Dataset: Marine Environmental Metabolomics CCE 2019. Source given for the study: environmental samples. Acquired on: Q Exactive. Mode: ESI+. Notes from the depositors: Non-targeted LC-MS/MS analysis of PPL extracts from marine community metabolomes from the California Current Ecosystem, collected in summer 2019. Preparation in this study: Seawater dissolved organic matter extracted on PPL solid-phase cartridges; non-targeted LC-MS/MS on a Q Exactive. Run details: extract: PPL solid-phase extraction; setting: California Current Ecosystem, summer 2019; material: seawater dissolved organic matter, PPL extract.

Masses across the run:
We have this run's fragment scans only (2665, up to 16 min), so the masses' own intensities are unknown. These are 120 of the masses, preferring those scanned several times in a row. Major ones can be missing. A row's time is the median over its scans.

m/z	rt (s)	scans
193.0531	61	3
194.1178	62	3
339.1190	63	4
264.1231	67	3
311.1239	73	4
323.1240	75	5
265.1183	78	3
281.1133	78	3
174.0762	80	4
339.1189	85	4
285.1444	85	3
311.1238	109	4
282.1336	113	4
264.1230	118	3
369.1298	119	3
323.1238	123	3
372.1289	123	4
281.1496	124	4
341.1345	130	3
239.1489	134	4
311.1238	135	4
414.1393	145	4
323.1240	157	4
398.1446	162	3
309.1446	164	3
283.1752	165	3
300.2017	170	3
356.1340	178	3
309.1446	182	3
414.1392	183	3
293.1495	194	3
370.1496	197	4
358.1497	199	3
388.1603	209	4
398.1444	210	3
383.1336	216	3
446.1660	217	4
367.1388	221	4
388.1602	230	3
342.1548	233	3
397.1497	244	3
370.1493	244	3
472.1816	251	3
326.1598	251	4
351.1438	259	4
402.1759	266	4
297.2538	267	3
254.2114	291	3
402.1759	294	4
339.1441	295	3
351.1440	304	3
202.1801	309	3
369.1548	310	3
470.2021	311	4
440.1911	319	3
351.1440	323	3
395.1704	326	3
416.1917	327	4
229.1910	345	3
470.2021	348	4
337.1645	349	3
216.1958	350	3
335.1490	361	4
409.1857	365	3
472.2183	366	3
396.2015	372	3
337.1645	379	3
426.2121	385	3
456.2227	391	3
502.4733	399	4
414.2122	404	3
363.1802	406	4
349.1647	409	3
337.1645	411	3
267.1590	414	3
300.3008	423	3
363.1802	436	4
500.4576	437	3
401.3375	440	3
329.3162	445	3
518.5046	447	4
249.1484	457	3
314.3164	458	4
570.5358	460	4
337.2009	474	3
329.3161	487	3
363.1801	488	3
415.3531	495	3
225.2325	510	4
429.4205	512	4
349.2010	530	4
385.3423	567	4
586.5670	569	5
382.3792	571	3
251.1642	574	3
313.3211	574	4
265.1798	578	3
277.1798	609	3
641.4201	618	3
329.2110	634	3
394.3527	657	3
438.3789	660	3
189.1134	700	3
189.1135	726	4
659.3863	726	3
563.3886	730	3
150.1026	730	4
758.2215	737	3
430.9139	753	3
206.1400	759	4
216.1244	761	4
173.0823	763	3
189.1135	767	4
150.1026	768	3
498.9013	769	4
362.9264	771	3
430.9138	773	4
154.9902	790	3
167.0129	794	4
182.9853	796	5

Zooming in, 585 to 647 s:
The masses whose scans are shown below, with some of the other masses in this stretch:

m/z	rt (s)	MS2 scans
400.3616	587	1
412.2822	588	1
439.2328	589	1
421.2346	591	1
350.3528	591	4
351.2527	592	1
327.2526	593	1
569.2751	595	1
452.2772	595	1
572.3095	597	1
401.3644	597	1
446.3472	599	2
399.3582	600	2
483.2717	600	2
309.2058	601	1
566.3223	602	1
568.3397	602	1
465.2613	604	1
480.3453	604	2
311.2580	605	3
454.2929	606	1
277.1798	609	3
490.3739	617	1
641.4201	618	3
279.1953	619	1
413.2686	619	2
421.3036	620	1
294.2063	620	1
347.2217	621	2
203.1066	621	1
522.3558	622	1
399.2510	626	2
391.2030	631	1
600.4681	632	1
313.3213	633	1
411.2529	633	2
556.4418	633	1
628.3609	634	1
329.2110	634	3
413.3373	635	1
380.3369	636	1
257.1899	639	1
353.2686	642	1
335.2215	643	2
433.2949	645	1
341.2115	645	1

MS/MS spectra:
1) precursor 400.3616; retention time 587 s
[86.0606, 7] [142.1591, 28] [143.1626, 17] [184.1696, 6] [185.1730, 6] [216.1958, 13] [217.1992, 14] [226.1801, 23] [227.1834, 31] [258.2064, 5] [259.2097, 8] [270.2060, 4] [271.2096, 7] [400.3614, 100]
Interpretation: Tentative composition C23H47N2O3+. What was isolated is the M+1 isotope of that ion.

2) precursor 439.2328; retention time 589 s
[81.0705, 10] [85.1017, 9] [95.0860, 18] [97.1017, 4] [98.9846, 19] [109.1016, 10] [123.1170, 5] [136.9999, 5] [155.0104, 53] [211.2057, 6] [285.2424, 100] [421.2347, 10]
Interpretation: Tentative composition C23H35O8+. This scan alone may not settle the call.

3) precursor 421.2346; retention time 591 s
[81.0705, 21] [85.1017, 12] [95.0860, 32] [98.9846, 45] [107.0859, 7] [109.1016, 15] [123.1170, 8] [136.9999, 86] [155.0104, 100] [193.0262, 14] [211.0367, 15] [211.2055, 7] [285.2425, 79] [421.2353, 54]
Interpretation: A weak lead: LPG 14:0, C20H41O9P, [M+H-2H2O]+. Confidence 0.51.
Assigned peaks:
- m/z 421.2353 C20H38O7P+ precursor
- m/z 285.2425 C17H33O3+
- m/z 211.2055 C14H27O+
- m/z 211.0367 C6H12O6P+
- m/z 193.0262 C6H10O5P+
- m/z 155.0104 C3H8O5P+
- m/z 136.9999 C3H6O4P+
- m/z 123.1170 C9H15+
- m/z 109.1016 C8H13+
- m/z 107.0859 C8H11+
- m/z 98.9846 H4O4P+
- m/z 95.0860 C7H11+
- m/z 85.1017 C6H13+
- m/z 81.0705 C6H9+

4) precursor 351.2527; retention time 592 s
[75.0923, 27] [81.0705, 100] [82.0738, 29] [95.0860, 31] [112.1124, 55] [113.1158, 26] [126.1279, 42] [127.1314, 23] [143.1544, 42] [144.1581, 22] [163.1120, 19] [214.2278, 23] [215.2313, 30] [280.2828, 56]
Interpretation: Small ions: 163.1120 C11H15O+, 143.1544 C8H19N2+, 126.1279 C8H16N+, 112.1124 C7H14N+, 95.0860 C7H11+, 81.0705 C6H9+, 75.0923 C3H11N2+.

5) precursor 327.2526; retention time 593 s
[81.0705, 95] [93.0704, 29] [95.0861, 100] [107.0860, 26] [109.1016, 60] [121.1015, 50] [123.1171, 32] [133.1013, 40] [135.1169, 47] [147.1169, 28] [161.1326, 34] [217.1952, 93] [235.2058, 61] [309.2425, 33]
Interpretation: A weak lead: MG 16:2, C19H34O4, [M+H]+. Confidence 0.68.
Assigned peaks:
- m/z 309.2425 C19H33O3+ loss of H2O
- m/z 235.2058 C16H27O+ loss of C3H8O3
- m/z 217.1952 C16H25+
- m/z 161.1326 C12H17+
- m/z 147.1169 C11H15+
- m/z 135.1169 C10H15+
- m/z 133.1013 C10H13+
- m/z 123.1171 C9H15+
- m/z 121.1015 C9H13+
- m/z 109.1016 C8H13+
- m/z 107.0860 C8H11+
- m/z 95.0861 C7H11+
- m/z 93.0704 C7H9+
- m/z 81.0705 C6H9+

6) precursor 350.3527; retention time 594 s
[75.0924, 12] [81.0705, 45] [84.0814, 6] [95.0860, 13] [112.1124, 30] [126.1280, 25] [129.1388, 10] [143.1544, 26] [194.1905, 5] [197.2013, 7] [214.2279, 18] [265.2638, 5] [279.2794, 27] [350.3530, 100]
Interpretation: Tentatively CC(C)=CCCC(C)=CCCC(C)=CCNCCCNCCCCN or a related isomer (C22H43N3, [M+H]+). Confidence 0.52. Likely class: Organonitrogen compounds.
Assigned peaks:
- m/z 350.3530 C22H44N3+ precursor
- m/z 279.2794 C18H35N2+ loss of C4H9N
- m/z 265.2638 C17H33N2+ loss of C5H11N
- m/z 214.2279 C12H28N3+
- m/z 197.2013 C12H25N2+
- m/z 194.1905 C13H24N+
- m/z 143.1544 C8H19N2+
- m/z 129.1388 C7H17N2+
- m/z 126.1280 C8H16N+
- m/z 112.1124 C7H14N+
- m/z 95.0860 C7H11+
- m/z 84.0814 C5H10N+
- m/z 81.0705 C6H9+
- m/z 75.0924 C3H11N2+

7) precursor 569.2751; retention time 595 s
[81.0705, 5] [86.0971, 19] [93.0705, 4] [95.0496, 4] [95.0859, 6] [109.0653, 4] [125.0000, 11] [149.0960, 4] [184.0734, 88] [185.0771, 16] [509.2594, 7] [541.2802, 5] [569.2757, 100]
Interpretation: Small ions: 109.0653 C7H9O+, 95.0859 C7H11+, 86.0971 C5H12N+, 81.0705 C6H9+.

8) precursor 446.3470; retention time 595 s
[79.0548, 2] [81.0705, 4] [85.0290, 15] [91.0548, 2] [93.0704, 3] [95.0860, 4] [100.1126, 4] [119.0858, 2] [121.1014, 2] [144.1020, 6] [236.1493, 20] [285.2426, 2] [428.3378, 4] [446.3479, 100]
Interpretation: Ion C24H48NO6+, likely [M+H]+ of C24H47NO6; structure open. Confidence 0.85.
Assigned peaks:
- m/z 446.3479 C24H48NO6+ precursor
- m/z 428.3378 C24H46NO5+ loss of H2O
- m/z 285.2426 C17H33O3+
- m/z 236.1493 C10H22NO5+
- m/z 144.1020 C7H14NO2+
- m/z 121.1014 C9H13+
- m/z 119.0858 C9H11+
- m/z 100.1126 C6H14N+
- m/z 95.0860 C7H11+
- m/z 93.0704 C7H9+
- m/z 91.0548 C7H7+
- m/z 85.0290 C4H5O2+
- m/z 81.0705 C6H9+
- m/z 79.0548 C6H7+

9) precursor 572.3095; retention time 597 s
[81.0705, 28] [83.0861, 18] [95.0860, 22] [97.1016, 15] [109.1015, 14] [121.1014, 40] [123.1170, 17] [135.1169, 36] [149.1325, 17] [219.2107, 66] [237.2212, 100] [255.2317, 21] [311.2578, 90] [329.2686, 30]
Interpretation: Likely the lipid SQMG 16:1 (C25H46O11S, [M+NH4]+). Confidence 0.79.
Assigned peaks:
- m/z 255.2317 C16H31O2+
- m/z 237.2212 C16H29O+
- m/z 219.2107 C16H27+
- m/z 149.1325 C11H17+
- m/z 135.1169 C10H15+
- m/z 123.1170 C9H15+
- m/z 121.1014 C9H13+
- m/z 109.1015 C8H13+
- m/z 97.1016 C7H13+
- m/z 95.0860 C7H11+
- m/z 83.0861 C6H11+
- m/z 81.0705 C6H9+

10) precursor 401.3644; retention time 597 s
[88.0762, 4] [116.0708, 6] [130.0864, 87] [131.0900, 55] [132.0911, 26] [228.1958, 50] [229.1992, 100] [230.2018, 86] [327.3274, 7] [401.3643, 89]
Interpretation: Small ions: 130.0864 C6H12NO2+, 116.0708 C5H10NO2+.

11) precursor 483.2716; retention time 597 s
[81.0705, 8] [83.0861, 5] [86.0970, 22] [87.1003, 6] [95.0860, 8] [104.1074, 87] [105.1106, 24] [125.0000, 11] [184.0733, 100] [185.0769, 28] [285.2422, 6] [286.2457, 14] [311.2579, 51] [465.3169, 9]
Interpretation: Small ions: 104.1074 C5H14NO+, 95.0860 C7H11+, 86.0970 C5H12N+, 83.0861 C6H11+, 81.0705 C6H9+. Possible markers: 104.1074 (choline).

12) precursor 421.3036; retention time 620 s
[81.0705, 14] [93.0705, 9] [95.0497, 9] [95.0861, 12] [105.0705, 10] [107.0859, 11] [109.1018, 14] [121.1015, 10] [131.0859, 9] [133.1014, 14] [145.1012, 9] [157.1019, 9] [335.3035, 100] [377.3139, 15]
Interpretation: Ion C22H42N2NaO4+, likely [M+Na]+ of C22H42N2O4; structure open. Another ion of the same compound would help confirm this. Confidence 0.89.
Assigned peaks:
- m/z 377.3139 C21H42N2NaO2+ loss of CO2
- m/z 335.3035 C19H40N2NaO+ loss of C3H2O3
- m/z 157.1019 C12H13+
- m/z 133.1014 C10H13+
- m/z 131.0859 C10H11+
- m/z 121.1015 C9H13+
- m/z 109.1018 C8H13+
- m/z 107.0859 C8H11+
- m/z 105.0705 C8H9+
- m/z 95.0861 C7H11+
- m/z 95.0497 C6H7O+
- m/z 93.0705 C7H9+
- m/z 81.0705 C6H9+

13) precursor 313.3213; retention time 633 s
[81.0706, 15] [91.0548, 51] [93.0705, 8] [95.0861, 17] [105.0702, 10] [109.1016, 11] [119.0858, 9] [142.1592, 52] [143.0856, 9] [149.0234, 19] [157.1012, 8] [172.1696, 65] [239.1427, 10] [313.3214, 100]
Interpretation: Ion C19H41N2O+, likely [M+H]+ of C19H40N2O; structure open. Confidence 0.89. Likely class: Carboxylic acids and derivatives.
Assigned peaks:
- m/z 313.3214 C19H41N2O+ precursor
- m/z 172.1696 C10H22NO+
- m/z 142.1592 C9H20N+
- m/z 119.0858 C9H11+
- m/z 109.1016 C8H13+
- m/z 105.0702 C8H9+
- m/z 95.0861 C7H11+
- m/z 93.0705 C7H9+
- m/z 91.0548 C7H7+
- m/z 81.0706 C6H9+

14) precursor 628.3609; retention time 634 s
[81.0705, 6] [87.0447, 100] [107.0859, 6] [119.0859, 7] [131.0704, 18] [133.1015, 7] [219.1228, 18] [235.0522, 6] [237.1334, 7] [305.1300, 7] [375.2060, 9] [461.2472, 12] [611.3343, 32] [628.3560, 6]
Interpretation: Small ions: 133.1015 C10H13+, 131.0704 C6H11O3+, 119.0859 C9H11+, 107.0859 C8H11+, 87.0447 C4H7O2+, 81.0705 C6H9+.

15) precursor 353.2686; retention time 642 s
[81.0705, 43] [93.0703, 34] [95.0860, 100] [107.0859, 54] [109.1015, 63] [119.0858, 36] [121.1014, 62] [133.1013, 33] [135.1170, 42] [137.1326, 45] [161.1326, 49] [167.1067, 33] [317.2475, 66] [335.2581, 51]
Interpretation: Ion C21H37O4+, likely [M+H]+ of C21H36O4; structure open. Confidence 0.90.
Assigned peaks:
- m/z 335.2581 C21H35O3+ loss of H2O
- m/z 167.1067 C10H15O2+
- m/z 161.1326 C12H17+
- m/z 137.1326 C10H17+
- m/z 135.1170 C10H15+
- m/z 133.1013 C10H13+
- m/z 121.1014 C9H13+
- m/z 119.0858 C9H11+
- m/z 109.1015 C8H13+
- m/z 107.0859 C8H11+
- m/z 95.0860 C7H11+
- m/z 93.0703 C7H9+
- m/z 81.0705 C6H9+

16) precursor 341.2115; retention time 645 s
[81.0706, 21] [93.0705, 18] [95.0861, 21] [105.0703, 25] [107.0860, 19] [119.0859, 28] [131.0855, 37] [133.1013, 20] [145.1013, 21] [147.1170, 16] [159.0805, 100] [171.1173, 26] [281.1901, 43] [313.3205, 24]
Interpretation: Mass differences fit C2H4O2 to 281.1901. Small ions: 171.1173 C13H15+, 159.0805 C11H11O+, 147.1170 C11H15+, 133.1013 C10H13+, 131.0855 C10H11+, 119.0859 C9H11+, 107.0860 C8H11+, 105.0703 C8H9+, 95.0861 C7H11+, 93.0705 C7H9+, 81.0706 C6H9+.

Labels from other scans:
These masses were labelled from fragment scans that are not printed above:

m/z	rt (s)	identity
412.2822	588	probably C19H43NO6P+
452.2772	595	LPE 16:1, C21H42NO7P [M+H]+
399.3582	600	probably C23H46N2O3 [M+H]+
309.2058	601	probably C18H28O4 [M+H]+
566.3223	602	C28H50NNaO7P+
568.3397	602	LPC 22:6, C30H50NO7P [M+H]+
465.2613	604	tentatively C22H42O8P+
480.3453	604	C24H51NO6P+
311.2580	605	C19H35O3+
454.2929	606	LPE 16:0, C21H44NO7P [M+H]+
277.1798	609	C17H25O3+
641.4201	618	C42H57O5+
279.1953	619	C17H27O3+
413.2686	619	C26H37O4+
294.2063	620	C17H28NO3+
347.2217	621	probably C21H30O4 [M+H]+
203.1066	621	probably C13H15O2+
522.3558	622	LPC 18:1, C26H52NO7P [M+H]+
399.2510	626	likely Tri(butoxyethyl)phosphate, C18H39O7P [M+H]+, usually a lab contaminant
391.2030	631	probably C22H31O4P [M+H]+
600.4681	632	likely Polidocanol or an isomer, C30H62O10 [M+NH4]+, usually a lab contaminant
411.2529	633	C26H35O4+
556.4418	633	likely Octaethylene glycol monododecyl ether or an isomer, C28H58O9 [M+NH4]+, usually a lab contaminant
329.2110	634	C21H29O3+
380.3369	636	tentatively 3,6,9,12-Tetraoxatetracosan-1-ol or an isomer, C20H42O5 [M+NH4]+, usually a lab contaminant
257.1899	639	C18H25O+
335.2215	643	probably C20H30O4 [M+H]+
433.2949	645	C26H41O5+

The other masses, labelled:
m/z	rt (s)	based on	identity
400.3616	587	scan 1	perhaps an isotope peak of C23H47N2O3+
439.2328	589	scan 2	tentatively C23H35O8+
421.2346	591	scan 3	tentatively LPG 14:0, C20H41O9P [M+H-2H2O]+
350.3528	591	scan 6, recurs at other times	tentatively CC(C)=CCCC(C)=CCCC(C)=CCNCCCNCCCCN or an isomer, C22H43N3 [M+H]+ (perhaps background, or a peak's tail)
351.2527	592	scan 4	unknown
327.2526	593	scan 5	tentatively MG 16:2, C19H34O4 [M+H]+
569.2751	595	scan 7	unknown
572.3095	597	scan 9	likely SQMG 16:1, C25H46O11S [M+NH4]+
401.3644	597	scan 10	unknown
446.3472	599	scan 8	probably C24H47NO6 [M+H]+
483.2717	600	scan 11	unknown
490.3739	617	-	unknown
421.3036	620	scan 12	probably C22H42N2O4 [M+Na]+
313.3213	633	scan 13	probably C19H40N2O [M+H]+
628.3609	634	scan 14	unknown
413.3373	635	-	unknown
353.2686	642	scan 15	probably C21H36O4 [M+H]+
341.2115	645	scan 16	unknown